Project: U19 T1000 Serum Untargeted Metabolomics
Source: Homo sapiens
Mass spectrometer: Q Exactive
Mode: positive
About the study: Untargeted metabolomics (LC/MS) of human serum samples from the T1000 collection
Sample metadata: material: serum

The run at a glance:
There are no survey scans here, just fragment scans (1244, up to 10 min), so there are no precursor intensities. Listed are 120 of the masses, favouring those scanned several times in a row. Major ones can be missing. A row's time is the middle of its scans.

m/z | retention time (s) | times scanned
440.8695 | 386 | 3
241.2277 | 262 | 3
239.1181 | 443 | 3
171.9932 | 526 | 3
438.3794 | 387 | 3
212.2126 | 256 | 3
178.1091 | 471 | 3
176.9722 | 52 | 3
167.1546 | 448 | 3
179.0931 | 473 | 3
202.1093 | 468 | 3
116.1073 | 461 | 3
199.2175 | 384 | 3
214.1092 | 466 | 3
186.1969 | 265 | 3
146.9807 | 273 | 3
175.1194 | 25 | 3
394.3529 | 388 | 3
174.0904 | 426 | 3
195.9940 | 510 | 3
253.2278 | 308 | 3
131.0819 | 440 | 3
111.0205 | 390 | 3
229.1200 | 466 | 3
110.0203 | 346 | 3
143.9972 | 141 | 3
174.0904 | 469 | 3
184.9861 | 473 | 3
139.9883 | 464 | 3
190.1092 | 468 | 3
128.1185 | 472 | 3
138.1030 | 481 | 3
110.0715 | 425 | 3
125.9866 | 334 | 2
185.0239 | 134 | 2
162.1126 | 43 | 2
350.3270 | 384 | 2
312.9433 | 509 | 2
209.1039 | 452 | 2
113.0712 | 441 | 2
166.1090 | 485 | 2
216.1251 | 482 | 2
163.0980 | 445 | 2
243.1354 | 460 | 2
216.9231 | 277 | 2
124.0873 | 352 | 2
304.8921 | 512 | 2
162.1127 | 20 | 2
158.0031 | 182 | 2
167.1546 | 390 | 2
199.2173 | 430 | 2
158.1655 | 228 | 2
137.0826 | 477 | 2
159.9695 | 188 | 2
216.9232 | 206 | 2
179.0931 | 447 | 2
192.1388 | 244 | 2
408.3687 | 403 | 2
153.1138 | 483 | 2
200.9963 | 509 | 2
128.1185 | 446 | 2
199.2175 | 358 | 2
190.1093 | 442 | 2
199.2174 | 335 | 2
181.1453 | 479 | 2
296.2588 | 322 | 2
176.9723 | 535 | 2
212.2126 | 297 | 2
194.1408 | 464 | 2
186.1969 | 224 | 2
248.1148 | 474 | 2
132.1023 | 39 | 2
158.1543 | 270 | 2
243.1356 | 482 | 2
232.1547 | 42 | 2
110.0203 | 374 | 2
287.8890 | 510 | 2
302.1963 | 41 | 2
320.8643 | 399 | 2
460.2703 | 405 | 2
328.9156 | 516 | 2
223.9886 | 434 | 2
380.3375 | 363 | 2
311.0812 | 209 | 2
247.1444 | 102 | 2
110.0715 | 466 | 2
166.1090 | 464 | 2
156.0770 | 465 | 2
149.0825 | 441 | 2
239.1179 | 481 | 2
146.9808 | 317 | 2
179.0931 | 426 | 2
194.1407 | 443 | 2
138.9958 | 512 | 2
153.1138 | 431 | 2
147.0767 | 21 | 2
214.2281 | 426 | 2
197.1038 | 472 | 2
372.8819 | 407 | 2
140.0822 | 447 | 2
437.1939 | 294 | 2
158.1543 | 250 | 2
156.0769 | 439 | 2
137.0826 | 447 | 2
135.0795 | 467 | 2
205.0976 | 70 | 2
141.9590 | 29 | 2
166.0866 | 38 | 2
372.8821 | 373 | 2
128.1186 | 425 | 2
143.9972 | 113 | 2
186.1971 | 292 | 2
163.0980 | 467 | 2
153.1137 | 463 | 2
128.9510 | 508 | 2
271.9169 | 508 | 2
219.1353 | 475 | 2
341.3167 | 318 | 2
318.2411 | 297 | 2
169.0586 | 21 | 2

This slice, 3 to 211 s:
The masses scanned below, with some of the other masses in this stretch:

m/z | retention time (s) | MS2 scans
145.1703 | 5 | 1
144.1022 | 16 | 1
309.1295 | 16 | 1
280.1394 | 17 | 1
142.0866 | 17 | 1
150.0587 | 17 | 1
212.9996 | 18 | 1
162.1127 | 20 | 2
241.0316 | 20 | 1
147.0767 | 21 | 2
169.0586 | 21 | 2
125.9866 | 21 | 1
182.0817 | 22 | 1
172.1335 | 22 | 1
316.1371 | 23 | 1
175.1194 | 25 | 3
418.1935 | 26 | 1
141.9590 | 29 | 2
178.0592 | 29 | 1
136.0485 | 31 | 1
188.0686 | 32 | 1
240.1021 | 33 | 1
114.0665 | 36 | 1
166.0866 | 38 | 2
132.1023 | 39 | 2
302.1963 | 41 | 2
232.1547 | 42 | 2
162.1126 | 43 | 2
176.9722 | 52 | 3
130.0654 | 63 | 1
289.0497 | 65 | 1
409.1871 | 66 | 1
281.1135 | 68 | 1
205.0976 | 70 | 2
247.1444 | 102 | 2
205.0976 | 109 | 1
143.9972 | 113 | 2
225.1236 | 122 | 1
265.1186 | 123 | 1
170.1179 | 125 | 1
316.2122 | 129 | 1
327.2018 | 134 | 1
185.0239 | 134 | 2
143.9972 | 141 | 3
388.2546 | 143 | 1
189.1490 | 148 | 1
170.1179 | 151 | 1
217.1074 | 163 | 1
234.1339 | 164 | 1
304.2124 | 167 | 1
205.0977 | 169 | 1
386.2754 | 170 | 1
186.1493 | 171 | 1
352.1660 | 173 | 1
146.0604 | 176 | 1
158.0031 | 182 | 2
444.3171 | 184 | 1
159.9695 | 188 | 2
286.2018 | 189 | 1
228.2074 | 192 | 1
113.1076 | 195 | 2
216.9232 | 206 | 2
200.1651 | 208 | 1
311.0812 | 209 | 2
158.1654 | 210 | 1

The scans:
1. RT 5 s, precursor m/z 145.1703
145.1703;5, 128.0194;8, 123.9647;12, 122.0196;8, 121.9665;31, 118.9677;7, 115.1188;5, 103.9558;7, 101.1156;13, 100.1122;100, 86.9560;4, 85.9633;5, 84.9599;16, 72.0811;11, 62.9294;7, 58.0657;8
Likely formula C8H20N2 ([M+H]+, ion C8H21N2+). Confidence 0.91. Class: Organonitrogen compounds.
Peaks: 58.0657: C3H8N+ (C5H13N lost); 72.0811: C4H10N+ (C4H11N lost); 100.1122: C6H14N+ (C2H7N lost); 145.1703: precursor
Ranked candidates for C8H20N2 [M+H]+: N,N'-diethylbutane-1,4-diamine, CCNCCCCNCC 32%; none of these 68%

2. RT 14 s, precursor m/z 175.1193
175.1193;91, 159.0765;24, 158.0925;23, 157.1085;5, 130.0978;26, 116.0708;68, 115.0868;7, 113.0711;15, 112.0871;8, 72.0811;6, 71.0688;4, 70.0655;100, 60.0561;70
Level 2: Arginine | C6H14N4O2 | [M+H]+ | N=C(N)NCCCC(N)C(=O)O. Class: Organic acids and derivatives / Carboxylic acids and derivatives.
Peaks: 70.0655: C4H8N+ (C2H7N3O2 lost); 72.0811: C4H10N+ (C2H5N3O2 lost); 112.0871: C5H10N3+ (CH5NO2 lost); 113.0711: C5H9N2O+ (CH6N2O lost); 115.0868: C5H11N2O+ (CH4N2O lost); 116.0708: C5H10NO2+ (*CCCC(N)C(=O)O); 130.0978: C5H12N3O+ (CH3NO lost); 157.1085: C6H13N4O+ (H2O lost); 158.0925: C6H12N3O2+ (NH3 lost); 175.1193: precursor

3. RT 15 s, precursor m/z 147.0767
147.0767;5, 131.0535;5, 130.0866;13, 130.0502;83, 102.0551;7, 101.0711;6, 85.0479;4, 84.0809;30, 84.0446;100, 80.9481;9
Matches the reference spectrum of Glutamine. Formula C5H10N2O3, ion [M+H]+, structure N=C(O)CCC(N)C(=O)O. Stereochemistry is not determined. Class: Organic acids and derivatives > Carboxylic acids and derivatives.
Peaks: 84.0446: C4H6NO+ (CH5NO2 lost); 101.0711: C4H9N2O+ (CH2O2 lost); 102.0551: C4H8NO2+ (CH3NO lost); 130.0502: C5H8NO3+ (NH3 lost); 147.0767: precursor

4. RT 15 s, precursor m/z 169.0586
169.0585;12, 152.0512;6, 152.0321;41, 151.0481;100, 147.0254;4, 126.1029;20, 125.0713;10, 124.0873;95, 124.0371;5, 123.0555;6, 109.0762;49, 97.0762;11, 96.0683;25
Elutes with scan 3, and together they fit one molecule, C5H10N2O3, as [M+H]+ there and [M+Na]+ here. C5H10N2O3, seen as [M+Na]+; assigned to Glutamine, NC(=O)CCC(N)C(=O)O. Confidence 0.94. Class: Carboxylic acids and derivatives.
Peaks: 124.0371: C4H7NNaO2+ (CH3NO lost); 151.0481: C5H8N2NaO2+ (H2O lost); 152.0321: C5H7NNaO3+ (NH3 lost); 169.0585: precursor
Ranked candidates for C5H10N2O3 [M+Na]+: Glutamine, NC(=O)CCC(N)C(=O)O 94%; none of these 6%

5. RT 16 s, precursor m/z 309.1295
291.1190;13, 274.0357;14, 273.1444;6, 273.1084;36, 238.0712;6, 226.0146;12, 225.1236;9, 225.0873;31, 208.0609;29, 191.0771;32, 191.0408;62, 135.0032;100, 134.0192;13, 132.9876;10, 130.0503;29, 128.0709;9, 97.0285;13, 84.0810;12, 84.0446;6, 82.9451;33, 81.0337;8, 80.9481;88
Likely formula C11H20N2O8 ([M+H]+, ion C11H21N2O8+). Confidence 0.96.
Peaks: 81.0337: C5H5O+; 84.0446: C4H6NO+; 84.0810: C5H10N+; 97.0285: C5H5O2+; 128.0709: C6H10NO2+ (C5H11NO6 lost); 130.0503: C5H8NO3+ (C6H13NO5 lost); 132.9876: C2HN2O5+ (C9H20O3 lost); 135.0032: C2H3N2O5+ (C9H18O3 lost); 208.0609: C10H10NO4+; 225.0873: C10H13N2O4+; 238.0712: C11H12NO5+; 273.1084: C11H17N2O6+ (2 H2O lost); 291.1190: C11H19N2O7+ (H2O lost)
Ranked candidates for C11H20N2O8 [M+H]+: NC(=O)CCC(NCC(=O)C(O)C(O)C(O)CO)C(=O)O 23%; none of these 77%

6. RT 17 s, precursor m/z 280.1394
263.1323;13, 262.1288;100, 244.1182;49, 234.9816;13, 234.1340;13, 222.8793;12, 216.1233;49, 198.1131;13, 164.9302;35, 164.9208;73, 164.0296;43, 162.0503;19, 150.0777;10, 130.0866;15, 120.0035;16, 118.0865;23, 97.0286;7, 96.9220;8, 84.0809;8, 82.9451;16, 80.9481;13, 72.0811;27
Likely formula C11H21NO7 ([M+H]+, ion C11H22NO7+). Confidence 0.99. Class: Carboxylic acids and derivatives.
Peaks: 72.0811: C4H10N+; 84.0809: C5H10N+ (C6H12O7 lost); 97.0286: C5H5O2+; 118.0865: C5H12NO2+ (C6H10O5 lost); 130.0866: C6H12NO2+ (C5H10O5 lost); 198.1131: C10H16NO3+; 216.1233: C10H18NO4+ (CH2O2 + H2O lost); 234.1340: C10H20NO5+ (CH2O2 lost); 244.1182: C11H18NO5+ (2 H2O lost); 262.1288: C11H20NO6+ (H2O lost)
Ranked candidates for C11H21NO7 [M+H]+: N-(1-deoxy-fructopyranos-1-yl)-valine betaine, CC(C)C(NCC1(O)OCC(O)C(O)C1O)C(=O)O 16%; N-(1-Deoxy-1-fructosyl)valine, CC(C)C(NCC1(O)OC(CO)C(O)C1O)C(=O)O 13%; CC(C)C(NCC(=O)C(O)C(O)C(O)CO)C(=O)O 11%; none of these 60%

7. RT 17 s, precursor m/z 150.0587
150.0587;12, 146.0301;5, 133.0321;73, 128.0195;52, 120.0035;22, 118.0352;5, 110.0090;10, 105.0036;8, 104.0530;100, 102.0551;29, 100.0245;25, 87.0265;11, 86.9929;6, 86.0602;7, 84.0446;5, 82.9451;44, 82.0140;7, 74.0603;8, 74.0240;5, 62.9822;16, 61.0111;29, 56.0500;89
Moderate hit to Methionine, CSCCC(N)C(=O)O; C5H11NO2S as [M+H]+. The formula is firmer than the structure. Compound class: Carboxylic acids and derivatives.
Peaks: 56.0500: C3H6N+ (C2H6O2S lost); 61.0111: C2H5S+ (C3H7NO2 lost); 74.0240: C2H4NO2+ (C3H8S lost); 74.0603: C3H8NO+ (C2H4OS lost); 84.0446: C4H6NO+; 87.0265: C4H7S+ (CH5NO2 lost); 102.0551: C4H8NO2+ (CH4S lost); 104.0530: C4H10NS+ (CH2O2 lost); 133.0321: C5H9O2S+ (NH3 lost); 150.0587: precursor

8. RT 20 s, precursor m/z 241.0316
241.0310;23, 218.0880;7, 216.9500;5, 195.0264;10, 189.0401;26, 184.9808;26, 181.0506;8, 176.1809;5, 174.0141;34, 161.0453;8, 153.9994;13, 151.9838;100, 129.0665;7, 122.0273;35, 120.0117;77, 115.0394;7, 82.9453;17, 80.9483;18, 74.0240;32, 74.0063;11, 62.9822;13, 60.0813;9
Tentative: Cystine (C6H12N2O4S2, [M+H]+), NC(CSSCC(N)C(=O)O)C(=O)O, or a close isomer. Class: Carboxylic acids and derivatives.
Peaks: 74.0063: C2H4NS+ (C4H9NO4S lost); 74.0240: C2H4NO2+ (C4H9NO2S2 lost); 120.0117: C3H6NO2S+ (C3H7NO2S lost); 122.0273: C3H8NO2S+ (C3H5NO2S lost); 151.9838: C3H6NO2S2+ (C3H7NO2 lost); 153.9994: C3H8NO2S2+ (C3H5NO2 lost); 195.0264: C5H11N2O2S2+ (CH2O2 lost); 241.0310: precursor

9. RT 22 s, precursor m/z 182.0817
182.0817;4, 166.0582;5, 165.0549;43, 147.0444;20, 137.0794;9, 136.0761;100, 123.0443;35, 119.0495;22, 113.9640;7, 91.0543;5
Tyrosine, C9H11NO3, [M+H]+, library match (level 2). SMILES NC(Cc1ccc(O)cc1)C(=O)O. Class: Carboxylic acids and derivatives.
Peaks: 91.0543: C7H7+ (C2H5NO3 lost); 119.0495: C8H7O+ (CH5NO2 lost); 123.0443: C7H7O2+ (C2H5NO lost); 136.0761: C8H10NO+ (CH2O2 lost); 147.0444: C9H7O2+ (H2O + NH3 lost); 165.0549: C9H9O3+ (NH3 lost); 182.0817: precursor

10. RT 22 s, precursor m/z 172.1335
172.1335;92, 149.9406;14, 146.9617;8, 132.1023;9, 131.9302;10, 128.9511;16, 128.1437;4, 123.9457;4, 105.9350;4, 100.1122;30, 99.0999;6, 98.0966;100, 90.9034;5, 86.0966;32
Composition C9H18NO2+; not identified further. Confidence 0.96.
Peaks: 86.0966: C5H12N+ (C4H6O2 lost); 98.0966: C6H12N+ (C3H6O2 lost); 100.1122: C6H14N+ (C3H4O2 lost); 128.1437: C8H18N+ (CO2 lost); 132.1023: C6H14NO2+ (C3H4 lost); 172.1335: precursor

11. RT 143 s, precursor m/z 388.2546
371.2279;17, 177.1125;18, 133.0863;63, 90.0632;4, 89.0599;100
C16H34O9, seen as [M+NH4]+; assigned to Octaethylene glycol, OCCOCCOCCOCCOCCOCCOCCOCCO. Confidence 0.90. Class: Organooxygen compounds.
Peaks: 89.0599: C4H9O2+ (*CCOCCO); 133.0863: C6H13O3+ (*CCOCCOCCO); 177.1125: C8H17O4+ (*CCOCCOCCOCCO); 371.2279: C16H35O9+ (NH3 lost)
Ranked candidates for C16H34O9 [M+NH4]+: Octaethylene glycol, OCCOCCOCCOCCOCCOCCOCCOCCO 90%; none of these 10%

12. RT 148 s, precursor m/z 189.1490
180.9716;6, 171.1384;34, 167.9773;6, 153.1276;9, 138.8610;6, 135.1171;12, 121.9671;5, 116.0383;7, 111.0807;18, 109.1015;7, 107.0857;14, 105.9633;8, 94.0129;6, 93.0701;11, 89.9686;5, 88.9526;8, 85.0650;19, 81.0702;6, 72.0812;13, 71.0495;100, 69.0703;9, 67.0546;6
Likely formula C10H20O3 ([M+H]+, ion C10H21O3+). Confidence 0.94.
Peaks: 67.0546: C5H7+; 69.0703: C5H9+ (C5H12O3 lost); 71.0495: C4H7O+ (C6H14O2 lost); 81.0702: C6H9+; 85.0650: C5H9O+ (C5H12O2 lost); 93.0701: C7H9+; 107.0857: C8H11+; 109.1015: C8H13+; 111.0807: C7H11O+; 135.1171: C10H15+ (3 H2O lost); 153.1276: C10H17O+ (2 H2O lost); 171.1384: C10H19O2+ (H2O lost)
Ranked candidates for C10H20O3 [M+H]+: 10-Hydroxydecanoic acid, O=C(O)CCCCCCCCCO 6%; 2,6-Dimethyl-7-octene-2,3,6-triol, C=CC(C)(O)CCC(O)C(C)(C)O 4%; none of these 90%

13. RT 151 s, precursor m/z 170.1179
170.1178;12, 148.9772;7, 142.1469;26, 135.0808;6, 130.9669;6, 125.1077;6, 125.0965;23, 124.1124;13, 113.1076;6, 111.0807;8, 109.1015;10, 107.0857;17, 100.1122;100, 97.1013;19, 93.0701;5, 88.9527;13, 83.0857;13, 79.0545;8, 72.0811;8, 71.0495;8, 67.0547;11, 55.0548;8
Likely formula C9H15NO2 ([M+H]+, ion C9H16NO2+). Confidence 0.81.
Peaks: 55.0548: C4H7+ (C5H9NO2 lost); 67.0547: C5H7+ (C4H9NO2 lost); 71.0495: C4H7O+ (C5H9NO lost); 72.0811: C4H10N+ (C5H6O2 lost); 79.0545: C6H7+ (C3H9NO2 lost); 83.0857: C6H11+ (C3H5NO2 lost); 93.0701: C7H9+ (C2H7NO2 lost); 97.1013: C7H13+ (C2H3NO2 lost); 100.1122: C6H14N+ (C3H2O2 lost); 107.0857: C8H11+ (CH5NO2 lost); 109.1015: C8H13+ (CH3NO2 lost); 111.0807: C7H11O+ (C2H5NO lost); 124.1124: C8H14N+ (CH2O2 lost); 125.0965: C8H13O+ (CH3NO lost); 135.0808: C9H11O+ (H2O + NH3 lost); 170.1178: precursor

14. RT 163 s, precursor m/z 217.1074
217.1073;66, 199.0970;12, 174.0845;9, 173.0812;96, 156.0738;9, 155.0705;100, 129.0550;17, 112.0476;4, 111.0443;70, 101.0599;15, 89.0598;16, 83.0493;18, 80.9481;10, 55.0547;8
Composition C10H17O5+; not identified further. Confidence 0.99.
Peaks: 55.0547: C4H7+ (C6H10O5 lost); 83.0493: C5H7O+ (C5H10O4 lost); 89.0598: C4H9O2+ (C6H8O3 lost); 101.0599: C5H9O2+ (C5H8O3 lost); 111.0443: C6H7O2+ (C4H10O3 lost); 129.0550: C6H9O3+ (C4H8O2 lost); 155.0705: C8H11O3+ (C2H6O2 lost); 173.0812: C8H13O4+ (C2H4O lost); 199.0970: C10H15O4+ (H2O lost); 217.1073: precursor

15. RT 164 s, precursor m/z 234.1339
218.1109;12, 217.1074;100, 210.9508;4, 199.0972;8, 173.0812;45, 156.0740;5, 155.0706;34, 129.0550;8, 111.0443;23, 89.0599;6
Composition C10H20NO5+; not identified further. Confidence 1.00.
Peaks: 89.0599: C4H9O2+ (C6H11NO3 lost); 111.0443: C6H7O2+; 129.0550: C6H9O3+ (C4H11NO2 lost); 155.0706: C8H11O3+; 173.0812: C8H13O4+ (C2H7NO lost); 199.0972: C10H15O4+ (H2O + NH3 lost); 217.1074: C10H17O5+ (NH3 lost)

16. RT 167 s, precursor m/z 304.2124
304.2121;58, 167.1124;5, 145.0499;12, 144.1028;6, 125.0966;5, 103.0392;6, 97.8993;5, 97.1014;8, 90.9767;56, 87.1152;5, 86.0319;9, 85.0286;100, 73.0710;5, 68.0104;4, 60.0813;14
Level 3: CAR 8:0;O | C15H29NO5 | [M+H]+.
Peaks: 60.0813: C3H10N+; 85.0286: C4H5O2+; 97.1014: C7H13+; 103.0392: C4H7O3+; 125.0966: C8H13O+ (C7H17NO4 lost); 144.1028: C7H14NO2+ (C8H16O3 lost); 145.0499: C6H9O4+ (C9H21NO lost); 304.2121: precursor

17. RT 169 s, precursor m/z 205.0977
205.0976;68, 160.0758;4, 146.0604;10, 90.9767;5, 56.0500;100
Composition C11H13N2O2+; not identified further. Confidence 1.00.
Peaks: 56.0500: C3H6N+ (C8H7NO2 lost); 146.0604: C9H8NO+ (C2H5NO lost); 160.0758: C10H10NO+ (CH3NO lost); 205.0976: precursor

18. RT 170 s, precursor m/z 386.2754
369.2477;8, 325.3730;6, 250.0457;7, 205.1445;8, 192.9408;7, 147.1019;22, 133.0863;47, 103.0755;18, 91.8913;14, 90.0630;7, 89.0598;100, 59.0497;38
Likely formula C17H36O8 ([M+NH4]+, ion C17H40NO8+). Confidence 0.97. Class: Organooxygen compounds.
Peaks: 59.0497: C3H7O+; 89.0598: C4H9O2+; 103.0755: C5H11O2+; 133.0863: C6H13O3+; 147.1019: C7H15O3+; 205.1445: C10H21O4+

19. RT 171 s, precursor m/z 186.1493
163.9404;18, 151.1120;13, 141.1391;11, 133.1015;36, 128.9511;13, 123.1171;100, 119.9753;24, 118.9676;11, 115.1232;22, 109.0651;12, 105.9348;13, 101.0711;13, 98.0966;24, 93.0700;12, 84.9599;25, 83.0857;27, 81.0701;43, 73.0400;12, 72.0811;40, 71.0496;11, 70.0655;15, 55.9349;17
Composition C10H20NO2+; not identified further. Confidence 1.00.
Peaks: 71.0496: C4H7O+ (C6H13NO lost); 81.0701: C6H9+ (C4H11NO2 lost); 83.0857: C6H11+ (C4H9NO2 lost); 93.0700: C7H9+; 109.0651: C7H9O+; 123.1171: C9H15+ (CH5NO2 lost); 133.1015: C10H13+ (2 H2O + NH3 lost); 151.1120: C10H15O+ (H2O + NH3 lost)

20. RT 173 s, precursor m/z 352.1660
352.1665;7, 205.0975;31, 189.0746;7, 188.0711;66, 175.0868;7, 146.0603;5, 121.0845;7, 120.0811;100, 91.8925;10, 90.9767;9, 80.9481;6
Neutral formula C20H21N3O3 ([M+H]+); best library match H-phe-trp-oh, SMILES NC(Cc1ccccc1)C(=O)NC(Cc1c[nH]c2ccccc12)C(=O)O. A positional isomer or stereoisomer could give the same spectrum. Class: Organic acids and derivatives / Carboxylic acids and derivatives.
Peaks: 120.0811: C8H10N+ phenylalanine immonium; 146.0603: C9H8NO+; 175.0868: C10H11N2O+ (C10H11NO2 lost); 188.0711: C11H10NO2+ (*C(Cc1c[nH]c2ccccc12)C(=O)O); 205.0975: C11H13N2O2+ (*NC(Cc1c[nH]c2ccccc12)C(=O)O); 352.1665: precursor

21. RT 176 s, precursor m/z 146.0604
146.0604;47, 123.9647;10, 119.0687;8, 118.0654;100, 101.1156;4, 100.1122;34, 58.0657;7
Composition C9H8NO+; not identified further. Confidence 1.00. Class: Indoles and derivatives.
Peaks: 118.0654: C8H8N+ (CO lost); 146.0604: precursor

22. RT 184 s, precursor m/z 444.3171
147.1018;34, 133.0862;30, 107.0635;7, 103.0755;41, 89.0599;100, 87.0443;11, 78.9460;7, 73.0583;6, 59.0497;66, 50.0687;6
Likely formula C20H42O9 ([M+NH4]+, ion C20H46NO9+). Confidence 0.98. Class: Organooxygen compounds.
Peaks: 59.0497: C3H7O+; 87.0443: C4H7O2+; 89.0599: C4H9O2+; 103.0755: C5H11O2+; 133.0862: C6H13O3+; 147.1018: C7H15O3+

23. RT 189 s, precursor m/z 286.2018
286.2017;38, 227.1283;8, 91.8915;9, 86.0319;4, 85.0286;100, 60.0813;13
Lipid: CAR 8:1 (C15H27NO4, [M+H]+). Double-bond position and branching are not determined.
Peaks: 60.0813: C3H10N+; 85.0286: C4H5O2+; 227.1283: C12H19O4+ (C3H9N lost); 286.2017: precursor

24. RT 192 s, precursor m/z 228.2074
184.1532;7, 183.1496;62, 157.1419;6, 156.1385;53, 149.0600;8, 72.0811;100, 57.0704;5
Composition C12H26N3O+; not identified further. Confidence 0.92.
Peaks: 57.0704: C4H9+ (C8H17N3O lost); 72.0811: C4H10N+ (C8H16N2O lost); 156.1385: C9H18NO+ (C3H8N2 lost); 183.1496: C10H19N2O+ (C2H7N lost)

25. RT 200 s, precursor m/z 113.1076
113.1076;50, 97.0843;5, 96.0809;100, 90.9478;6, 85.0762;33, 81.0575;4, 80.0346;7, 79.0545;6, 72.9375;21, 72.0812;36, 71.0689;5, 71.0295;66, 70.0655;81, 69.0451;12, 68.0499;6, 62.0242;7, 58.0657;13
Composition C6H13N2+; not identified further. Confidence 1.00.
Peaks: 58.0657: C3H8N+ (C3H5N lost); 68.0499: C4H6N+ (C2H7N lost); 69.0451: C3H5N2+ (C3H8 lost); 70.0655: C4H8N+ (C2H5N lost); 72.0812: C4H10N+ (C2H3N lost); 85.0762: C4H9N2+ (C2H4 lost); 96.0809: C6H10N+ (NH3 lost); 113.1076: precursor

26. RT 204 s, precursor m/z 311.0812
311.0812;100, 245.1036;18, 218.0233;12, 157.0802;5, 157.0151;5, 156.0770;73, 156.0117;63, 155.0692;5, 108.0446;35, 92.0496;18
Sulfadimethoxine, C12H14N4O4S, [M+H]+, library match (level 2). SMILES Nc1ccc(S(=O)(=O)Nc2cc(OC)nc(OC)n2)cc1 Alternative with the same formula: Sulfadoxine (COc1ncnc(NS(=O)(=O)c2ccc(N)cc2)c1OC). (Benzenoids > Benzene and substituted derivatives).
Peaks: 92.0496: C6H6N+; 108.0446: C6H6NO+; 156.0117: C6H6NO2S+ (C6H9N3O2 lost); 156.0770: C6H10N3O2+ (C6H5NO2S lost); 218.0233: C6H8N3O4S+ (C6H7N lost); 245.1036: C12H13N4O2+ (H2O2S lost); 311.0812: precursor

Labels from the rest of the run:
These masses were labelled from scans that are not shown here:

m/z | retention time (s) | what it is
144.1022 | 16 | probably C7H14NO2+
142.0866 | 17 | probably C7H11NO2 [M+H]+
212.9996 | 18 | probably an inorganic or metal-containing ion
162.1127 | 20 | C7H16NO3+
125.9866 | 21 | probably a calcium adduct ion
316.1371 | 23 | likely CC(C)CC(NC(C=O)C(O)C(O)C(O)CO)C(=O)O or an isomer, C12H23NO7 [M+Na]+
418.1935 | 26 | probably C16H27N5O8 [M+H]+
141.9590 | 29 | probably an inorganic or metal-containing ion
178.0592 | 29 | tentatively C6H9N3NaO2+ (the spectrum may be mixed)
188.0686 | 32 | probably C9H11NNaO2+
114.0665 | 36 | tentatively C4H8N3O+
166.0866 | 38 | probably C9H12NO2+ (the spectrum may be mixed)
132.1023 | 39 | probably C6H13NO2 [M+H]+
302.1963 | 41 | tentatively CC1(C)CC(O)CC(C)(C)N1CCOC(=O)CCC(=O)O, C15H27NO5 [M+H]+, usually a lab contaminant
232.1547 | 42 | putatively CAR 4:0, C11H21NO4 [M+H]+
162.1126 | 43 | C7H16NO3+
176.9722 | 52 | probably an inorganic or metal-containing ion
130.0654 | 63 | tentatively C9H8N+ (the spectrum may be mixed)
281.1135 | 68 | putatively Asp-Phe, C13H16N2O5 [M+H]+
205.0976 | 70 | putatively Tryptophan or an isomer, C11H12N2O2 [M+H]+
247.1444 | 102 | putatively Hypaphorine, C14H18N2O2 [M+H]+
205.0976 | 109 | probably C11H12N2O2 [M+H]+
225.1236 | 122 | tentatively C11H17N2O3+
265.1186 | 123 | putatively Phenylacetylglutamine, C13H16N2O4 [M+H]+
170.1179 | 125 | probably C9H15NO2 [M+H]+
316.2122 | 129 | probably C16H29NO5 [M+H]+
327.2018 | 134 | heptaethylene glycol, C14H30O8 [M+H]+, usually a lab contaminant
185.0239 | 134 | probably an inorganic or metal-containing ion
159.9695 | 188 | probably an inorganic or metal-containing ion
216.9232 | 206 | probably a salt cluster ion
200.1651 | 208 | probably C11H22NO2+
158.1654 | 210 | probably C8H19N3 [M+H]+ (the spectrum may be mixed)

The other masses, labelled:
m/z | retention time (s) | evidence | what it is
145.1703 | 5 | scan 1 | probably C8H20N2 [M+H]+
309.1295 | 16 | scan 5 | probably C11H20N2O8 [M+H]+
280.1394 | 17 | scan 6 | probably C11H21NO7 [M+H]+
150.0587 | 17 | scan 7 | tentatively Methionine or an isomer, C5H11NO2S [M+H]+
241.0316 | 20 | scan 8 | tentatively Cystine or an isomer, C6H12N2O4S2 [M+H]+
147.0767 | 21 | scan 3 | putatively Glutamine, C5H10N2O3 [M+H]+
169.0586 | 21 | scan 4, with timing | probably [M+Na]+ of the molecule that gives 147.0767 (putatively Glutamine)
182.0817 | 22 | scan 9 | putatively Tyrosine, C9H11NO3 [M+H]+
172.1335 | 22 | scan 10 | C9H18NO2+
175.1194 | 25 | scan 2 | putatively Arginine, C6H14N4O2 [M+H]+
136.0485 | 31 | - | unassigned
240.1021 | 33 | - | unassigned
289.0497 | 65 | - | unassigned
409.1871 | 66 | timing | probably [2M+H]+ of the molecule that gives 205.0976 (putatively Tryptophan or an isomer)
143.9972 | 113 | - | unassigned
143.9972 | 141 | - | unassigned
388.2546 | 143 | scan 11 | Octaethylene glycol, C16H34O9 [M+NH4]+, usually a lab contaminant
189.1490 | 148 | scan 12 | probably C10H20O3 [M+H]+
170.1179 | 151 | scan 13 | probably C9H15NO2 [M+H]+
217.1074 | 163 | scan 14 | C10H17O5+
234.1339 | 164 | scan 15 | C10H20NO5+
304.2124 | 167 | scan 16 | CAR 8:0;O, C15H29NO5 [M+H]+
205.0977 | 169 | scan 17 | C11H13N2O2+
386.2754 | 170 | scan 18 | probably C17H36O8 [M+NH4]+
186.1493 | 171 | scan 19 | C10H20NO2+
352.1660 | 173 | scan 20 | putatively H-phe-trp-oh, C20H21N3O3 [M+H]+
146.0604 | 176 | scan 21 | C9H8NO+
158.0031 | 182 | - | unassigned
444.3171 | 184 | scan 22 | probably C20H42O9 [M+NH4]+
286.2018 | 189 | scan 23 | CAR 8:1, C15H27NO4 [M+H]+
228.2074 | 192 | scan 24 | C12H26N3O+
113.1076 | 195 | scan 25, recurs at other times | C6H13N2+ (perhaps background, or a peak's tail)
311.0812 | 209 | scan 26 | putatively Sulfadimethoxine or an isomer, C12H14N4O4S [M+H]+, often an added standard

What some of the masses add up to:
- At 21 s, 2 masses probably come from one molecule, putatively Glutamine (C5H10N2O3): 147.0767 [M+H]+ and 169.0586 [M+Na]+.
- At 70 s, 2 masses probably come from one molecule, putatively Tryptophan or an isomer (C11H12N2O2): 205.0976 [M+H]+ and 409.1871 [2M+H]+.